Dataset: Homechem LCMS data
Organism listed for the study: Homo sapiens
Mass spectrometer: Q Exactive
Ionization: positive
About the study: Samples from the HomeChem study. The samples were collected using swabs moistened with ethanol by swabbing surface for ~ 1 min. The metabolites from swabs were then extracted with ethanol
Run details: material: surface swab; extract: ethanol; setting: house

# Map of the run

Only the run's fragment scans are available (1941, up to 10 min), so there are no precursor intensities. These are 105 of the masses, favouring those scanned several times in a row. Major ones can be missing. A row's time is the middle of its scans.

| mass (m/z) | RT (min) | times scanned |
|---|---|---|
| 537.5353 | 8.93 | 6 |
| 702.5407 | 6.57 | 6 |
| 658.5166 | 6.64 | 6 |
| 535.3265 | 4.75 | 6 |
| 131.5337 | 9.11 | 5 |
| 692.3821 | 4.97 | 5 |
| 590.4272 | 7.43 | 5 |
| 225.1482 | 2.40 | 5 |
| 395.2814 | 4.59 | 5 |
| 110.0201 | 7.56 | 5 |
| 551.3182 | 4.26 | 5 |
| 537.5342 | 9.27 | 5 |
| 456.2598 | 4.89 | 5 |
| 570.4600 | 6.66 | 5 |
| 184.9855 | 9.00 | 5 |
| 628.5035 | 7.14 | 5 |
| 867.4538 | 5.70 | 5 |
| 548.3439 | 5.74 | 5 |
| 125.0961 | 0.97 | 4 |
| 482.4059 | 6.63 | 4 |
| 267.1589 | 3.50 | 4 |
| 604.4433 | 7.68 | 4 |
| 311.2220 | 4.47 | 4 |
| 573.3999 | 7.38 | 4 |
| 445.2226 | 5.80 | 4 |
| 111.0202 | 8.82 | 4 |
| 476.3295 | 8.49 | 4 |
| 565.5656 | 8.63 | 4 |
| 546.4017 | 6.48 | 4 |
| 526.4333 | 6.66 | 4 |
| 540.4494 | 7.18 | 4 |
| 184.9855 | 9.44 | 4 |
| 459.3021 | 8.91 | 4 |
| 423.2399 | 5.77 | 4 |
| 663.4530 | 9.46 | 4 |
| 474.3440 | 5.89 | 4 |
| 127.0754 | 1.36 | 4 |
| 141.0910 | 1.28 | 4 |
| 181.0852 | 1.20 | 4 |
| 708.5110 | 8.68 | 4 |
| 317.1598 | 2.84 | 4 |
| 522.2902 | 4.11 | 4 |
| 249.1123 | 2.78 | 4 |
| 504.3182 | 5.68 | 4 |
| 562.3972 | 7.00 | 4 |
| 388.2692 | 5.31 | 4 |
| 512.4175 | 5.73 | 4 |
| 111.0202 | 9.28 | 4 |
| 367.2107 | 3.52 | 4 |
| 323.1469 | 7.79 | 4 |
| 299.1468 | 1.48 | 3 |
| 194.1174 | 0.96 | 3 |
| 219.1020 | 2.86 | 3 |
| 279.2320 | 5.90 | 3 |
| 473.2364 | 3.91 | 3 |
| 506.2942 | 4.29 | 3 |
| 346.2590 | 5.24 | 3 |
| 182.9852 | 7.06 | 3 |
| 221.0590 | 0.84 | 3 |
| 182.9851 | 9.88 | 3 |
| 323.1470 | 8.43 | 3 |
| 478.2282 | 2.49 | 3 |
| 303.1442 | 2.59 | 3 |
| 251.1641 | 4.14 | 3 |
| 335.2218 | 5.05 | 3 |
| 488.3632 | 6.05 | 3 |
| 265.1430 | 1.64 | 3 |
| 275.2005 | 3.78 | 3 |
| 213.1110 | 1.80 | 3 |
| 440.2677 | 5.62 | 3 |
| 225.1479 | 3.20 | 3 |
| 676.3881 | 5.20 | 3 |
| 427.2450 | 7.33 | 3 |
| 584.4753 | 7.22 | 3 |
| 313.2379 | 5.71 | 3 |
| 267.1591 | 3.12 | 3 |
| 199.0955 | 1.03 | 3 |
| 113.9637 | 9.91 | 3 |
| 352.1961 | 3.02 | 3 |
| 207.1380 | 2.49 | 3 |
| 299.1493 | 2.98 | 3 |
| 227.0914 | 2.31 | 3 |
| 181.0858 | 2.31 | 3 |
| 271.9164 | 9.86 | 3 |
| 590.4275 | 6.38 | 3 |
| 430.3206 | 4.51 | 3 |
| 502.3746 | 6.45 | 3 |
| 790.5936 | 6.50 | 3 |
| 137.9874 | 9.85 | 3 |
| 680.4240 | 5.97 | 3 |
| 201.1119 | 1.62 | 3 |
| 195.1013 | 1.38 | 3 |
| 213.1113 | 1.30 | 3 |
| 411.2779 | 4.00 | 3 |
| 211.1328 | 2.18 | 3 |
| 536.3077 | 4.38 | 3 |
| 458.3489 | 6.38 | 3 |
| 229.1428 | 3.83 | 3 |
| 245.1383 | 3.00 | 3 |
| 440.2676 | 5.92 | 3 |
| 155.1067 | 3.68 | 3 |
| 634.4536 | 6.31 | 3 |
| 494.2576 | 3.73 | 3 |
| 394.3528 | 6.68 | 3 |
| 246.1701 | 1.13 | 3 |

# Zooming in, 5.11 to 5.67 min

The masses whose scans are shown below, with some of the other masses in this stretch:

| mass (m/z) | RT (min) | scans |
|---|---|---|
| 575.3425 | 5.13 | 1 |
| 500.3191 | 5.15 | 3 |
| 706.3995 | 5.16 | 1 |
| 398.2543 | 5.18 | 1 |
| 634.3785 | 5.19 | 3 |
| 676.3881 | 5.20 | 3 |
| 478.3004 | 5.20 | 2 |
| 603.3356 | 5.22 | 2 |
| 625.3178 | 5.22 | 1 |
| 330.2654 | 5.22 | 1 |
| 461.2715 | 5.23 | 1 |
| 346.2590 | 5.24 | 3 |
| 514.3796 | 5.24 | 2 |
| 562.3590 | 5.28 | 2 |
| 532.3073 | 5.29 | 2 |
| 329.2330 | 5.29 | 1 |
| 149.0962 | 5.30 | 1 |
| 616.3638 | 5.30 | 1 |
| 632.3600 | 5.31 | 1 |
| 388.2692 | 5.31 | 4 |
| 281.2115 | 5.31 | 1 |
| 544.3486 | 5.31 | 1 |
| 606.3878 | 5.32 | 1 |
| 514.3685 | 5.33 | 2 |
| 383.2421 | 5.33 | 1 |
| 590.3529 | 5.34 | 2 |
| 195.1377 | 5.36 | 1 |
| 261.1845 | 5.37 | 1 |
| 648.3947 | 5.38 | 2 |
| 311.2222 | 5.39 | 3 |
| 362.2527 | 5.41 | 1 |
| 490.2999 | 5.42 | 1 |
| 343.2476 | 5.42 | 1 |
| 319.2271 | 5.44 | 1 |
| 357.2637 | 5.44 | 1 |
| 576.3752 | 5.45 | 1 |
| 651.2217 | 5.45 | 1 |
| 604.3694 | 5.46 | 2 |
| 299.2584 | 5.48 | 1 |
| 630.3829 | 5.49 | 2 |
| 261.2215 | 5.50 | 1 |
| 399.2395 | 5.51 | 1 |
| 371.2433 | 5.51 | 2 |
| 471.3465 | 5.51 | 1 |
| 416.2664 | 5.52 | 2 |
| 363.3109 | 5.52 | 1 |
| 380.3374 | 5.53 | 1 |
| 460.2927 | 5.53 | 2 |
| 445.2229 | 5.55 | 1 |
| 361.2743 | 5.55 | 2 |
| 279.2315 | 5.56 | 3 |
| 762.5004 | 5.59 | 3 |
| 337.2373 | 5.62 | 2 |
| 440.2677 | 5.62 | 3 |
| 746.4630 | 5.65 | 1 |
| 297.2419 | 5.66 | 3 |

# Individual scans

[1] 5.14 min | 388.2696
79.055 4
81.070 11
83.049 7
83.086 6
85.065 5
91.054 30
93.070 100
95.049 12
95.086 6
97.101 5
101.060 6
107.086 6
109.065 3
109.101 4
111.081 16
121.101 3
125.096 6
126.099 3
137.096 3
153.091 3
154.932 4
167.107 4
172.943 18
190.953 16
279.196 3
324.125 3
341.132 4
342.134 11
Likely formula C20H34O6 ([M+NH4]+, ion C20H38NO6+). Confidence 0.72.
Peak formulas, by exact mass: 79.055: C6H7+; 81.070: C6H9+; 83.049: C5H7O+; 83.086: C6H11+; 85.065: C5H9O+; 91.054: C7H7+; 93.070: C7H9+; 95.049: C6H7O+; 95.086: C7H11+; 97.101: C7H13+; 101.060: C5H9O2+; 107.086: C8H11+; 111.081: C7H11O+

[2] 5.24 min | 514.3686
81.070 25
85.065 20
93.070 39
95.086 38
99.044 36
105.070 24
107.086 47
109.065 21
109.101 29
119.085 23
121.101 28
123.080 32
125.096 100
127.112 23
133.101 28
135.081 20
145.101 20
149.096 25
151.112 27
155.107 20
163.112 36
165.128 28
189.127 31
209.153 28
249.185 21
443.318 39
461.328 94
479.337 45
Tentative formulas, best first: C35H48NO2+, score 0.78. Assuming C35H48NO2+: fragments: 249.185 C16H25O2+, 209.153 C13H21O2+, 189.127 C13H17O+, 165.128 C11H17O+, 163.112 C11H15O+, 155.107 C9H15O2+, 151.112 C10H15O+, 149.096 C10H13O+, 145.101 C11H13+, 133.101 C10H13+, 127.112 C8H15O+, 119.085 C9H11+, 109.101 C8H13+, 109.065 C7H9O+, 107.086 C8H11+, 105.070 C8H9+, 99.044 C5H7O2+, 95.086 C7H11+, 93.070 C7H9+, 85.065 C5H9O+, 81.070 C6H9+.

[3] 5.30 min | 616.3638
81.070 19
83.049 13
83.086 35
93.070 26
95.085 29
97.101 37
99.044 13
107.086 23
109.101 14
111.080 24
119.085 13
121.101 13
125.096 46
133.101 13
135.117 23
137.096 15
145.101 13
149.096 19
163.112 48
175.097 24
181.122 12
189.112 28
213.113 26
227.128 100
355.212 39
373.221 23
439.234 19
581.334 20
Tentative formulas, best first: C38H50NO6+, score 0.59. Assuming C38H50NO6+: fragment formulas: 355.212 C19H31O6+, 227.128 C12H19O4+, 213.113 C11H17O4+, 189.112 C9H17O4+, 181.122 C11H17O2+, 175.097 C8H15O4+, 163.112 C11H15O+, 149.096 C10H13O+, 145.101 C11H13+, 137.096 C9H13O+, 135.117 C10H15+, 133.101 C10H13+, 119.085 C9H11+, 111.080 C7H11O+, 109.101 C8H13+, 107.086 C8H11+, 99.044 C5H7O2+, 97.101 C7H13+, 95.085 C7H11+, 93.070 C7H9+, 83.086 C6H11+, 83.049 C5H7O+, 81.070 C6H9+.

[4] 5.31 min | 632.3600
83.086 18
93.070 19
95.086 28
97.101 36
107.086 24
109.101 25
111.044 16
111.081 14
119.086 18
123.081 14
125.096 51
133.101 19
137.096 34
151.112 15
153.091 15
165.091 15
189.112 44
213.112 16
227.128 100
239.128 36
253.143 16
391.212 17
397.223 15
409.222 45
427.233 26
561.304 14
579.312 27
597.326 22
By mass alone: 165.091 C10H13O2+, 153.091 C9H13O2+, 151.112 C10H15O+, 137.096 C9H13O+, 133.101 C10H13+, 119.086 C9H11+, 111.081 C7H11O+, 111.044 C6H7O2+, 109.101 C8H13+, 107.086 C8H11+, 97.101 C7H13+, 95.086 C7H11+, 93.070 C7H9+, 83.086 C6H11+.

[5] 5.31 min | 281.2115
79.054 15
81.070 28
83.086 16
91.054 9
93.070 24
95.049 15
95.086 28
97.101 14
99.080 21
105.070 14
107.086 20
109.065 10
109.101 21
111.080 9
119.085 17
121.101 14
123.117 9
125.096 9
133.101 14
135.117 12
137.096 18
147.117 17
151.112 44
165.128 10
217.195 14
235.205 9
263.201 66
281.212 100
Likely formula C17H28O3 ([M+H]+, ion C17H29O3+). Confidence 0.95.
Peak formulas, by exact mass: 79.054: C6H7+; 81.070: C6H9+; 83.086: C6H11+; 91.054: C7H7+; 93.070: C7H9+; 95.049: C6H7O+; 95.086: C7H11+; 97.101: C7H13+; 99.080: C6H11O+; 105.070: C8H9+; 107.086: C8H11+; 109.065: C7H9O+; 109.101: C8H13+; 111.080: C7H11O+; 119.085: C9H11+; 123.117: C9H15+; 133.101: C10H13+; 135.117: C10H15+; 137.096: C9H13O+; 147.117: C11H15+; 151.112: C10H15O+; 165.128: C11H17O+; 217.195: C16H25+ (loss of CH2O2 + H2O); 235.205: C16H27O+ (loss of CH2O2); 263.201: C17H27O2+ (loss of H2O); 281.212: precursor

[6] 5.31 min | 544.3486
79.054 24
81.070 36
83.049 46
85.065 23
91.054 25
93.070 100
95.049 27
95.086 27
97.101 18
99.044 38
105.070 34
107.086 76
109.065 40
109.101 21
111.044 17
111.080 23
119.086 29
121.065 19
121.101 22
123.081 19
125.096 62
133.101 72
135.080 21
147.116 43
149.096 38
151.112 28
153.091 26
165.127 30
Ion formula probably C28H50NO9+. Another ion of the same compound would help confirm this. Confidence 0.85.
Peak formulas, by exact mass: 79.054: C6H7+; 81.070: C6H9+; 83.049: C5H7O+; 85.065: C5H9O+; 91.054: C7H7+; 93.070: C7H9+; 95.049: C6H7O+; 95.086: C7H11+; 97.101: C7H13+; 99.044: C5H7O2+; 105.070: C8H9+; 107.086: C8H11+; 109.065: C7H9O+; 109.101: C8H13+; 111.044: C6H7O2+; 111.080: C7H11O+; 119.086: C9H11+; 121.065: C8H9O+; 133.101: C10H13+; 147.116: C11H15+; 149.096: C10H13O+; 151.112: C10H15O+; 153.091: C9H13O2+; 165.127: C11H17O+

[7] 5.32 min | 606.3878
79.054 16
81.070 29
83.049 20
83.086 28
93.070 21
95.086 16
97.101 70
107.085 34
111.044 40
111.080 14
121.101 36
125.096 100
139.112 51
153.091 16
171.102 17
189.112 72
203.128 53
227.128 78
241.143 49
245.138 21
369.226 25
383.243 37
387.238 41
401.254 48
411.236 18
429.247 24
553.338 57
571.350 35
Ion formula probably C30H56NO11+.
Peak formulas, by exact mass: 79.054: C6H7+; 81.070: C6H9+; 83.049: C5H7O+; 83.086: C6H11+; 93.070: C7H9+; 95.086: C7H11+; 97.101: C7H13+; 107.085: C8H11+; 111.044: C6H7O2+; 111.080: C7H11O+; 139.112: C9H15O+; 153.091: C9H13O2+; 171.102: C9H15O3+; 189.112: C9H17O4+; 203.128: C10H19O4+; 227.128: C12H19O4+; 241.143: C13H21O4+; 245.138: C12H21O5+; 369.226: C20H33O6+; 383.243: C21H35O6+; 387.238: C20H35O7+; 401.254: C21H37O7+; 429.247: C22H37O8+; 553.338: C30H49O9+ (loss of 2 H2O + NH3)

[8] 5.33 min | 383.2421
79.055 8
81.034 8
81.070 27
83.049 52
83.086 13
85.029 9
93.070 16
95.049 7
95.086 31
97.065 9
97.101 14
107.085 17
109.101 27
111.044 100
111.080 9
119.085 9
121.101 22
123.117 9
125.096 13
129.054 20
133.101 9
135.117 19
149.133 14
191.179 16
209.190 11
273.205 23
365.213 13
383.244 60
Ion formula probably C21H35O6+. Confidence 0.64.
Peak formulas, by exact mass: 79.055: C6H7+; 81.034: C5H5O+; 81.070: C6H9+; 83.049: C5H7O+; 83.086: C6H11+; 85.029: C4H5O2+; 93.070: C7H9+; 95.049: C6H7O+; 95.086: C7H11+; 97.065: C6H9O+; 97.101: C7H13+; 107.085: C8H11+; 109.101: C8H13+; 111.044: C6H7O2+; 111.080: C7H11O+; 119.085: C9H11+; 123.117: C9H15+; 129.054: C6H9O3+; 133.101: C10H13+; 135.117: C10H15+; 149.133: C11H17+; 191.179: C14H23+; 209.190: C14H25O+; 273.205: C15H29O4+; 383.244: precursor

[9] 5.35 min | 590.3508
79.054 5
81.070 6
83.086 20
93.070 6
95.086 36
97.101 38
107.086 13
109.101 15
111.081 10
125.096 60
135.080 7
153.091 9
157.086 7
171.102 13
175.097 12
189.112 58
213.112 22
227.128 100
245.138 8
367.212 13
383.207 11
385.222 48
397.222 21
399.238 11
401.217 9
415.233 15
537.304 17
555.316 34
By mass alone: 171.102 C9H15O3+, 157.086 C8H13O3+, 153.091 C9H13O2+, 111.081 C7H11O+, 109.101 C8H13+, 107.086 C8H11+, 97.101 C7H13+, 95.086 C7H11+, 93.070 C7H9+, 83.086 C6H11+, 81.070 C6H9+, 79.054 C6H7+.

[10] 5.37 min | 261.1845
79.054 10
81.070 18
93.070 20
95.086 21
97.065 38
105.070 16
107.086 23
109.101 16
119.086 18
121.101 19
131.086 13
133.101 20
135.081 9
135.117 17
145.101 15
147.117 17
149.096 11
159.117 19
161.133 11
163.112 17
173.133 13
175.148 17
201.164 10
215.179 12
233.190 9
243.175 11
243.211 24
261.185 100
Ion formula C17H25O2+; adduct and structure open. Confidence 1.00.
Peak formulas, by exact mass: 79.054: C6H7+; 81.070: C6H9+; 93.070: C7H9+; 95.086: C7H11+; 97.065: C6H9O+; 105.070: C8H9+; 107.086: C8H11+; 109.101: C8H13+; 119.086: C9H11+; 131.086: C10H11+; 133.101: C10H13+; 135.117: C10H15+; 145.101: C11H13+; 147.117: C11H15+; 149.096: C10H13O+; 159.117: C12H15+; 161.133: C12H17+; 163.112: C11H15O+ (loss of C6H10O); 173.133: C13H17+ (loss of C4H8O2); 175.148: C13H19+ (loss of C4H6O2); 201.164: C15H21+ (loss of C2H4O2); 215.179: C16H23+ (loss of CH2O2); 233.190: C16H25O+ (loss of CO); 243.175: C17H23O+ (loss of H2O); 261.185: precursor

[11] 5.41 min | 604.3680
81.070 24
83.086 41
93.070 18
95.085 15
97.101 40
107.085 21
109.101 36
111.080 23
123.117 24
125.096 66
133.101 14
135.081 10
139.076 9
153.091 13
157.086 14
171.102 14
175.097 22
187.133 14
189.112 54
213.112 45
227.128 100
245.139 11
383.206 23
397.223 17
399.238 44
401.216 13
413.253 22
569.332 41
Likely formula C30H50O11 ([M+NH4]+, ion C30H54NO11+). Confidence 0.98.
Peak formulas, by exact mass: 81.070: C6H9+; 83.086: C6H11+; 93.070: C7H9+; 95.085: C7H11+; 97.101: C7H13+; 107.085: C8H11+; 109.101: C8H13+; 111.080: C7H11O+; 123.117: C9H15+; 133.101: C10H13+; 139.076: C8H11O2+; 153.091: C9H13O2+; 157.086: C8H13O3+; 171.102: C9H15O3+; 175.097: C8H15O4+; 187.133: C10H19O3+; 189.112: C9H17O4+; 213.112: C11H17O4+; 227.128: C12H19O4+; 245.139: C12H21O5+; 383.206: C20H31O7+; 397.223: C21H33O7+; 399.238: C21H35O7+; 401.216: C20H33O8+; 413.253: C22H37O7+; 569.332: C30H49O10+ (loss of H2O + NH3)

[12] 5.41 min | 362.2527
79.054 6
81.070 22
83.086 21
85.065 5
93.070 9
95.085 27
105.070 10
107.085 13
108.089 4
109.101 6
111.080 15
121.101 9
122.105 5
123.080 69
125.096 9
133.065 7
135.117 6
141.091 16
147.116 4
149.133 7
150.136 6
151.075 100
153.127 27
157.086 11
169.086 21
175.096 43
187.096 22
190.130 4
Likely formula C18H32O6 ([M+NH4]+, ion C18H36NO6+). Confidence 0.93.
Peak formulas, by exact mass: 79.054: C6H7+; 81.070: C6H9+; 83.086: C6H11+; 85.065: C5H9O+; 93.070: C7H9+; 95.085: C7H11+; 105.070: C8H9+; 107.085: C8H11+; 109.101: C8H13+; 111.080: C7H11O+; 133.065: C9H9O+; 135.117: C10H15+; 141.091: C8H13O2+; 147.116: C11H15+; 149.133: C11H17+; 151.075: C9H11O2+; 153.127: C10H17O+; 157.086: C8H13O3+; 169.086: C9H13O3+; 175.096: C8H15O4+; 187.096: C9H15O4+

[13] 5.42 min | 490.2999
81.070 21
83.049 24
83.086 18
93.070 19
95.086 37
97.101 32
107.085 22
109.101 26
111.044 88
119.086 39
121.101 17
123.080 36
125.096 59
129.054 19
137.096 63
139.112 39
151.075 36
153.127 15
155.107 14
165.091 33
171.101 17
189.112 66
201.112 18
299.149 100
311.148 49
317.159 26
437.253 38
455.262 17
Tentative formulas, best first: C24H44NO9+, score 0.26. Mass differences fit H2O + NH3 to 455.262. By mass alone: 171.101 C9H15O3+, 155.107 C9H15O2+, 153.127 C10H17O+, 151.075 C9H11O2+, 139.112 C9H15O+, 137.096 C9H13O+, 129.054 C6H9O3+, 119.086 C9H11+, 111.044 C6H7O2+, 109.101 C8H13+, 107.085 C8H11+, 97.101 C7H13+, 95.086 C7H11+, 93.070 C7H9+, 83.086 C6H11+, 83.049 C5H7O+, 81.070 C6H9+.

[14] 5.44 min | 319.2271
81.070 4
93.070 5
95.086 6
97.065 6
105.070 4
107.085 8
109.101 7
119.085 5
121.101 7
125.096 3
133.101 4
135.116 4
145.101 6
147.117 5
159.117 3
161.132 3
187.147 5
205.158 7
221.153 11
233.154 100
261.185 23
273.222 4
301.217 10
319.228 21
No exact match. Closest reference: 13-Hydroxy-7,14-labdadien-6-one, C=CC(C)(O)CCC1C(C)=CC(=O)C2C(C)(C)CCCC12C ([M+H]+ 305.2475), shifted by +13.9793 (+O -H2). Ion C20H31O3+, neutral C20H30O3. The formula is firmer than the structure.
Peak formulas, by exact mass: 81.070: C6H9+; 93.070: C7H9+; 95.086: C7H11+; 97.065: C6H9O+; 105.070: C8H9+; 107.085: C8H11+; 109.101: C8H13+; 119.085: C9H11+; 133.101: C10H13+; 135.116: C10H15+; 145.101: C11H13+; 147.117: C11H15+; 159.117: C12H15+; 161.132: C12H17+; 187.147: C14H19+; 205.158: C14H21O+; 233.154: C15H21O2+ (loss of C5H10O); 301.217: C20H29O2+ (loss of H2O); 319.228: precursor

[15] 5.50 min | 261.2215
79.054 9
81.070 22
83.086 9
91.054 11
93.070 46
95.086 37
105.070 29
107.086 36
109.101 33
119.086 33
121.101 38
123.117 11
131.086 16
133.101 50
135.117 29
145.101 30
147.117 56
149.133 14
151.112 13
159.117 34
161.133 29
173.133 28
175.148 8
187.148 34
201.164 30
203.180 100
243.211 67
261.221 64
Ion formula C18H29O+; adduct and structure open. Confidence 1.00.
Peak formulas, by exact mass: 79.054: C6H7+; 81.070: C6H9+; 83.086: C6H11+; 91.054: C7H7+; 93.070: C7H9+; 95.086: C7H11+; 105.070: C8H9+; 107.086: C8H11+; 109.101: C8H13+; 119.086: C9H11+; 123.117: C9H15+; 131.086: C10H11+; 133.101: C10H13+; 135.117: C10H15+; 145.101: C11H13+; 147.117: C11H15+; 149.133: C11H17+; 151.112: C10H15O+; 159.117: C12H15+; 161.133: C12H17+; 173.133: C13H17+ (loss of C5H12O); 175.148: C13H19+ (loss of C5H10O); 187.148: C14H19+ (loss of C4H10O); 201.164: C15H21+ (loss of C3H8O); 203.180: C15H23+ (loss of C3H6O); 243.211: C18H27+ (loss of H2O); 261.221: precursor

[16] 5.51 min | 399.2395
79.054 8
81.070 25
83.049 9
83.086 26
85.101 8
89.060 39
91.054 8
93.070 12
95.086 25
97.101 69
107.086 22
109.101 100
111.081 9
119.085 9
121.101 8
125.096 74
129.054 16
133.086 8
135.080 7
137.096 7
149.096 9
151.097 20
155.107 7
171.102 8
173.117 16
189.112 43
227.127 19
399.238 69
Ion formula C21H35O7+; adduct and structure open. Possibly formed in the source. Confidence 0.94.
Peak formulas, by exact mass: 79.054: C6H7+; 81.070: C6H9+; 83.049: C5H7O+; 83.086: C6H11+; 85.101: C6H13+; 89.060: C4H9O2+; 91.054: C7H7+; 93.070: C7H9+; 95.086: C7H11+; 97.101: C7H13+; 107.086: C8H11+; 109.101: C8H13+; 111.081: C7H11O+; 119.085: C9H11+; 129.054: C6H9O3+; 133.086: C6H13O3+; 137.096: C9H13O+; 149.096: C10H13O+; 151.097: C6H15O4+; 155.107: C9H15O2+; 171.102: C9H15O3+; 173.117: C9H17O3+; 189.112: C9H17O4+; 227.127: C12H19O4+; 399.238: precursor

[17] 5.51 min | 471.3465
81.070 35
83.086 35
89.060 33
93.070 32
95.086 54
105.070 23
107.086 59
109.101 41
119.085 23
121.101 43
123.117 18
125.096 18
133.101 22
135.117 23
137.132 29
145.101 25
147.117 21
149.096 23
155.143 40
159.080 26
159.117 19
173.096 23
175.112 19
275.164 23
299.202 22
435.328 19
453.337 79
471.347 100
Likely formula C30H46O4 ([M+H]+, ion C30H47O4+). Confidence 0.83.
Possible structures for C30H46O4 [M+H]+ (probability): CC(C)C(=O)CCC(C)C1CCC2(C)C3=C(C(=O)CC12C)C1(C)CCC(O)C(C)(C)C1CC3=O, p=11%; 11-Keto-beta-boswellic acid, CC1CCC2(C)CCC3(C)C(=CC(=O)C4C5(C)CCC(O)C(C)(C(=O)O)C5CCC43C)C2C1C, p=4%; something else, p=85%
Peak formulas, by exact mass: 81.070: C6H9+; 83.086: C6H11+; 93.070: C7H9+; 95.086: C7H11+; 105.070: C8H9+; 107.086: C8H11+; 109.101: C8H13+; 119.085: C9H11+; 123.117: C9H15+; 133.101: C10H13+; 135.117: C10H15+; 137.132: C10H17+; 145.101: C11H13+; 147.117: C11H15+; 149.096: C10H13O+; 155.143: C10H19O+; 159.080: C11H11O+; 159.117: C12H15+; 173.096: C12H13O+; 175.112: C12H15O+; 275.164: C17H23O3+; 453.337: C30H45O3+ (loss of H2O); 471.347: precursor

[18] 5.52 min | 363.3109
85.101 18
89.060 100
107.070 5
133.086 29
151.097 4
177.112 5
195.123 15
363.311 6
Ion formula C20H43O5+; adduct and structure open. Confidence 1.00. Likely class: Organooxygen compounds.
Peak formulas, by exact mass: 85.101: C6H13+; 107.070: C4H11O3+; 151.097: C6H15O4+; 195.123: C8H19O5+; 363.311: precursor

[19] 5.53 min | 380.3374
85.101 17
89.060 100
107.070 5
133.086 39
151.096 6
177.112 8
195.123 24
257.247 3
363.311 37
[M+NH4]+ of C20H42O5; probably 3,6,9,12-Tetraoxatetracosan-1-ol, CCCCCCCCCCCCOCCOCCOCCOCCO or a near isomer. Confidence 0.83. Likely class: Organooxygen compounds.
Peak formulas, by exact mass: 85.101: C6H13+; 107.070: C4H11O3+; 151.096: C6H15O4+; 195.123: C8H19O5+; 363.311: C20H43O5+ (loss of NH3)

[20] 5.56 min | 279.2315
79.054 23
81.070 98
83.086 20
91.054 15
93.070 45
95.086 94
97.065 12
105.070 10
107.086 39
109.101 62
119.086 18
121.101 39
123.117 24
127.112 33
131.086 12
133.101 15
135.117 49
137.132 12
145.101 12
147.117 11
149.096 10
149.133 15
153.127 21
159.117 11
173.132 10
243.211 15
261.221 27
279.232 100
Ion formula C18H31O2+; adduct and structure open. Confidence 1.00. Likely class: Fatty Acyls.
Peak formulas, by exact mass: 79.054: C6H7+; 81.070: C6H9+; 83.086: C6H11+; 91.054: C7H7+; 93.070: C7H9+; 95.086: C7H11+; 97.065: C6H9O+; 105.070: C8H9+; 107.086: C8H11+; 109.101: C8H13+; 119.086: C9H11+; 123.117: C9H15+; 127.112: C8H15O+; 131.086: C10H11+; 133.101: C10H13+; 135.117: C10H15+; 137.132: C10H17+; 145.101: C11H13+; 147.117: C11H15+; 149.096: C10H13O+; 149.133: C11H17+; 153.127: C10H17O+; 243.211: C18H27+ (loss of 2 H2O); 261.221: C18H29O+ (loss of H2O); 279.232: precursor

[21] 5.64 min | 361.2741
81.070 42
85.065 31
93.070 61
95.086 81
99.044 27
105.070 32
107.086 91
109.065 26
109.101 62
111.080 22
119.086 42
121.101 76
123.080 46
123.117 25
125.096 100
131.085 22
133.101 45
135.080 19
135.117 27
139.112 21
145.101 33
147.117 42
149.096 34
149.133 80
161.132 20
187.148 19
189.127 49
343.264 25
Ion formula C23H37O3+; adduct and structure open. Confidence 0.99.
Peak formulas, by exact mass: 81.070: C6H9+; 85.065: C5H9O+; 93.070: C7H9+; 95.086: C7H11+; 99.044: C5H7O2+; 105.070: C8H9+; 107.086: C8H11+; 109.065: C7H9O+; 109.101: C8H13+; 111.080: C7H11O+; 119.086: C9H11+; 123.117: C9H15+; 131.085: C10H11+; 133.101: C10H13+; 135.117: C10H15+; 139.112: C9H15O+; 145.101: C11H13+; 147.117: C11H15+; 149.096: C10H13O+; 149.133: C11H17+; 161.132: C12H17+; 187.148: C14H19+; 189.127: C13H17O+; 343.264: C23H35O2+ (loss of H2O)

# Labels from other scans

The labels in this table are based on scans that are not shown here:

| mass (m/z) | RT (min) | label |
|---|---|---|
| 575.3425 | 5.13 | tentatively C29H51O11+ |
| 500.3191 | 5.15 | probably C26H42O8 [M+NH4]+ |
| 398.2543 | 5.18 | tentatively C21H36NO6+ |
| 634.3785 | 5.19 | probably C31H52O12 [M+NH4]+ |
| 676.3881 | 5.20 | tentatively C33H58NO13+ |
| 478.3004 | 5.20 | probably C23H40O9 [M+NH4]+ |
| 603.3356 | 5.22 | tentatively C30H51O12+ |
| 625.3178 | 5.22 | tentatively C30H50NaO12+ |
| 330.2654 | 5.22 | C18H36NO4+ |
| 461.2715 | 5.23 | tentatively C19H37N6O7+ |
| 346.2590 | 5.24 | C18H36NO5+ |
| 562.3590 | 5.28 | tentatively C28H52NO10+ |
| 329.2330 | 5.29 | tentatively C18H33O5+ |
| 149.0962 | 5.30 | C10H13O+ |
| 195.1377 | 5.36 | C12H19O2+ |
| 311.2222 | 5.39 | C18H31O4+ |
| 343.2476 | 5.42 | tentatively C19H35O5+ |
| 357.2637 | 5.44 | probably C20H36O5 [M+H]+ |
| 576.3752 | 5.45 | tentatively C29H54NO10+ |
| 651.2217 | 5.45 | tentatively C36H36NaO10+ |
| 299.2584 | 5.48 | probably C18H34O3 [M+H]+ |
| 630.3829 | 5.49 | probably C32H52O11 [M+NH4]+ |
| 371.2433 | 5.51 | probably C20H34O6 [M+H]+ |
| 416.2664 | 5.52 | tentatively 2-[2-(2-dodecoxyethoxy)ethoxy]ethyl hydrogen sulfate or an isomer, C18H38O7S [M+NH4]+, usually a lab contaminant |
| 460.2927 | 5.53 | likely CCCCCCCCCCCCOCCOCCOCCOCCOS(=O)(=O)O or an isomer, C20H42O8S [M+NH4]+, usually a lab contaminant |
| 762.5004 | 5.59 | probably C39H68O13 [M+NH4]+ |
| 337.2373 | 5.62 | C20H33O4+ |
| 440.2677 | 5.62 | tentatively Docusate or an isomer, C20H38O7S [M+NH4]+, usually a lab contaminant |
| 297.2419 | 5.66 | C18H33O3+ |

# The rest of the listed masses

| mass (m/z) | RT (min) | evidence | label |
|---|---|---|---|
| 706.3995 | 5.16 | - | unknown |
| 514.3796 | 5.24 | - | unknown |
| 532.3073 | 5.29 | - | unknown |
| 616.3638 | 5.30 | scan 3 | unknown |
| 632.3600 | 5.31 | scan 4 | unknown |
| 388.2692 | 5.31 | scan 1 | probably C20H34O6 [M+NH4]+ |
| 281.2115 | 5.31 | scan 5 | probably C17H28O3 [M+H]+ |
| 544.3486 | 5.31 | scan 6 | tentatively C28H50NO9+ |
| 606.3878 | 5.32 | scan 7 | tentatively C30H56NO11+ |
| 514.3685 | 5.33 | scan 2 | unknown |
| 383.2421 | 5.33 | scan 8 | tentatively C21H35O6+ |
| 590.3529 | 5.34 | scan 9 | unknown |
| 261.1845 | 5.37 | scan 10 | C17H25O2+ |
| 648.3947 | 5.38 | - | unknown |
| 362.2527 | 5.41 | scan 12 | probably C18H32O6 [M+NH4]+ |
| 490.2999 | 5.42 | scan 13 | unknown |
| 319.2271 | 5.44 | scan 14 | probably C20H30O3 [M+H]+ |
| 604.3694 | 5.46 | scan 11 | probably C30H50O11 [M+NH4]+ |
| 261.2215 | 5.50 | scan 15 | C18H29O+ |
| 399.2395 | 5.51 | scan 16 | C21H35O7+ |
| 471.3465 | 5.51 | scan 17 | probably C30H46O4 [M+H]+ |
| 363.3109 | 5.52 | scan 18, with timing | probably [M+H]+ of the molecule that gives 380.3374 (likely 3,6,9,12-Tetraoxatetracosan-1-ol or an isomer), usually a lab contaminant |
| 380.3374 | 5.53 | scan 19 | likely 3,6,9,12-Tetraoxatetracosan-1-ol or an isomer, C20H42O5 [M+NH4]+, usually a lab contaminant |
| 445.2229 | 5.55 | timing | probably [M+Na]+ of the molecule that gives 440.2677 (tentatively Docusate or an isomer), usually a lab contaminant |
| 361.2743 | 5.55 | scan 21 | C23H37O3+ |
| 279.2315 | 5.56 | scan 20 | C18H31O2+ |
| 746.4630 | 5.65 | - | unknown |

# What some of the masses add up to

- At 5.53 min, 2 masses probably come from one molecule, likely 3,6,9,12-Tetraoxatetracosan-1-ol or an isomer (C20H42O5), usually a lab contaminant: 380.3374 [M+NH4]+ and 363.3109 [M+H]+.
- At 5.62 min, 2 masses probably come from one molecule, tentatively Docusate or an isomer (C20H38O7S), usually a lab contaminant: 440.2677 [M+NH4]+ and 445.2229 [M+Na]+.